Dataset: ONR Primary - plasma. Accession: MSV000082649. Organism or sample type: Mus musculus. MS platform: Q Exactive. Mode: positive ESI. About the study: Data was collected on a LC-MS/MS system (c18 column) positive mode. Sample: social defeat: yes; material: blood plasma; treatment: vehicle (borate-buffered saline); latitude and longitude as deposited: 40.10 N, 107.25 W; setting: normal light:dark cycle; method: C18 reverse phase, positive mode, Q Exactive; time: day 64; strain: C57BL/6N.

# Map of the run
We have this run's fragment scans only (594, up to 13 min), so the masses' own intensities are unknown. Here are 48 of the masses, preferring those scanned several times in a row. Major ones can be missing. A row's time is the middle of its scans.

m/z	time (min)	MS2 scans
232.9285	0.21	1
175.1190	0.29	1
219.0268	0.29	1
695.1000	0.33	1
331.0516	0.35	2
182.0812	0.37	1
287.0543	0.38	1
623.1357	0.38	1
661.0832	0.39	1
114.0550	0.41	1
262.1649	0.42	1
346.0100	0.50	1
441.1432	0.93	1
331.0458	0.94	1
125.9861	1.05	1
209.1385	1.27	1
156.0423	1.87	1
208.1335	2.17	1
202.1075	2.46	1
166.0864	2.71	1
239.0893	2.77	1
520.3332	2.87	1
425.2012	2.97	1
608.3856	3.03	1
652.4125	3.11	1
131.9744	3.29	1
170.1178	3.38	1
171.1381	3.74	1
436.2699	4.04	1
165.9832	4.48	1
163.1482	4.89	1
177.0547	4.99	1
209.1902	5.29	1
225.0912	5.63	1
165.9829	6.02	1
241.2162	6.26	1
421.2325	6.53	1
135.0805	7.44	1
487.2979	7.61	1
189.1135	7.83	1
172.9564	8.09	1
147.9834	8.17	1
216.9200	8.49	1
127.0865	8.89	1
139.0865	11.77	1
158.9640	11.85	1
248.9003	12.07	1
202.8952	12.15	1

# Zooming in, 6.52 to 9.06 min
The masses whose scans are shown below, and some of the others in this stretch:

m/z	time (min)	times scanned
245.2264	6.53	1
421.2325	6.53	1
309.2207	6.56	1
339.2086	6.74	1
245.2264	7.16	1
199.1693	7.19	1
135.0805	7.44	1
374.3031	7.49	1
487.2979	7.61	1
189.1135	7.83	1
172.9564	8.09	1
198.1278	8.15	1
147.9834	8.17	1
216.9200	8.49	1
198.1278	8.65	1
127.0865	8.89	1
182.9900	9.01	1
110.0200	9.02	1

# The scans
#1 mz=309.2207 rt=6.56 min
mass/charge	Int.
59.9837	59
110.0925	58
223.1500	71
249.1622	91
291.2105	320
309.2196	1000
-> Losses from the precursor: H2O to 291.2105. Candidate ion formulas, none certain: C22H29O+ 0.65.

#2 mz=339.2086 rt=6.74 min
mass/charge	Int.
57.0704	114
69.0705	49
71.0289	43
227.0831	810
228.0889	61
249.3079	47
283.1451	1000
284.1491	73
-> Losses from the precursor: C4H8 to 283.1451. Small ions: 57.0704 C4H9+. Candidate ion formulas, none certain: C19H32O3P+ 0.14; C20H32ClO2+ 0.10.

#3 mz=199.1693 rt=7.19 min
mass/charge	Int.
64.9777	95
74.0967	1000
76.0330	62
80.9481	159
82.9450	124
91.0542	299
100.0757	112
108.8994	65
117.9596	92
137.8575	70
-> C12H23O2+; most likely C12H22O2 as [M+H]+. No structure assigned. Much of the strong signal is not assigned to this ion.

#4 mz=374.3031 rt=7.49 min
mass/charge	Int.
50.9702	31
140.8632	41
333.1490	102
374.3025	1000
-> Ion formula C22H41NNaO2+; adduct and structure open. Another ion of the same compound would help confirm this.

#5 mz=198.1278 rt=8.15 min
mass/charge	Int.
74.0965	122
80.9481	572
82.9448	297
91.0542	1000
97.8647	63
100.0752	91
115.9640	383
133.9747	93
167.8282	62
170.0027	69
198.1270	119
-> Ion formula C14H16N+; adduct and structure open. Much of the strong signal is not assigned to this ion.

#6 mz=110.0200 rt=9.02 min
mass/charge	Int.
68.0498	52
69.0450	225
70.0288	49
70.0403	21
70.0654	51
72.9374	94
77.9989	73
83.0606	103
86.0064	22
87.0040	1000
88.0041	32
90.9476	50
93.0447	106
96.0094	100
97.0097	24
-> No confident match or formula.

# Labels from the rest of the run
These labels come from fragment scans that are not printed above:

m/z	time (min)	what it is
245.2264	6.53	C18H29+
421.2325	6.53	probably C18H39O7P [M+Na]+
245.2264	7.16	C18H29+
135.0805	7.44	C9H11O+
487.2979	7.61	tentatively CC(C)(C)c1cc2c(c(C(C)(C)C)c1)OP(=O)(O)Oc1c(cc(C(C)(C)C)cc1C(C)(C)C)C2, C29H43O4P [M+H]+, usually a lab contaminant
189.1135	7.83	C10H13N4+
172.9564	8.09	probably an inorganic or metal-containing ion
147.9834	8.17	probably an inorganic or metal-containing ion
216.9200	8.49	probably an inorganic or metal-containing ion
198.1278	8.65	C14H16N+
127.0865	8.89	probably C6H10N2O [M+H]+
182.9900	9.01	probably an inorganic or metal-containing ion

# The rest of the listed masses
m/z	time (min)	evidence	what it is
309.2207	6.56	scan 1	unknown
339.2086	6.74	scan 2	unknown
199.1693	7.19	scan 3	probably C12H22O2 [M+H]+ (the spectrum may be mixed)
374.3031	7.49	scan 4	probably C22H41NNaO2+
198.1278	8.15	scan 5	probably C14H16N+ (the spectrum may be mixed)
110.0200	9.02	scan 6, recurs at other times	unknown (perhaps background, or a peak's tail)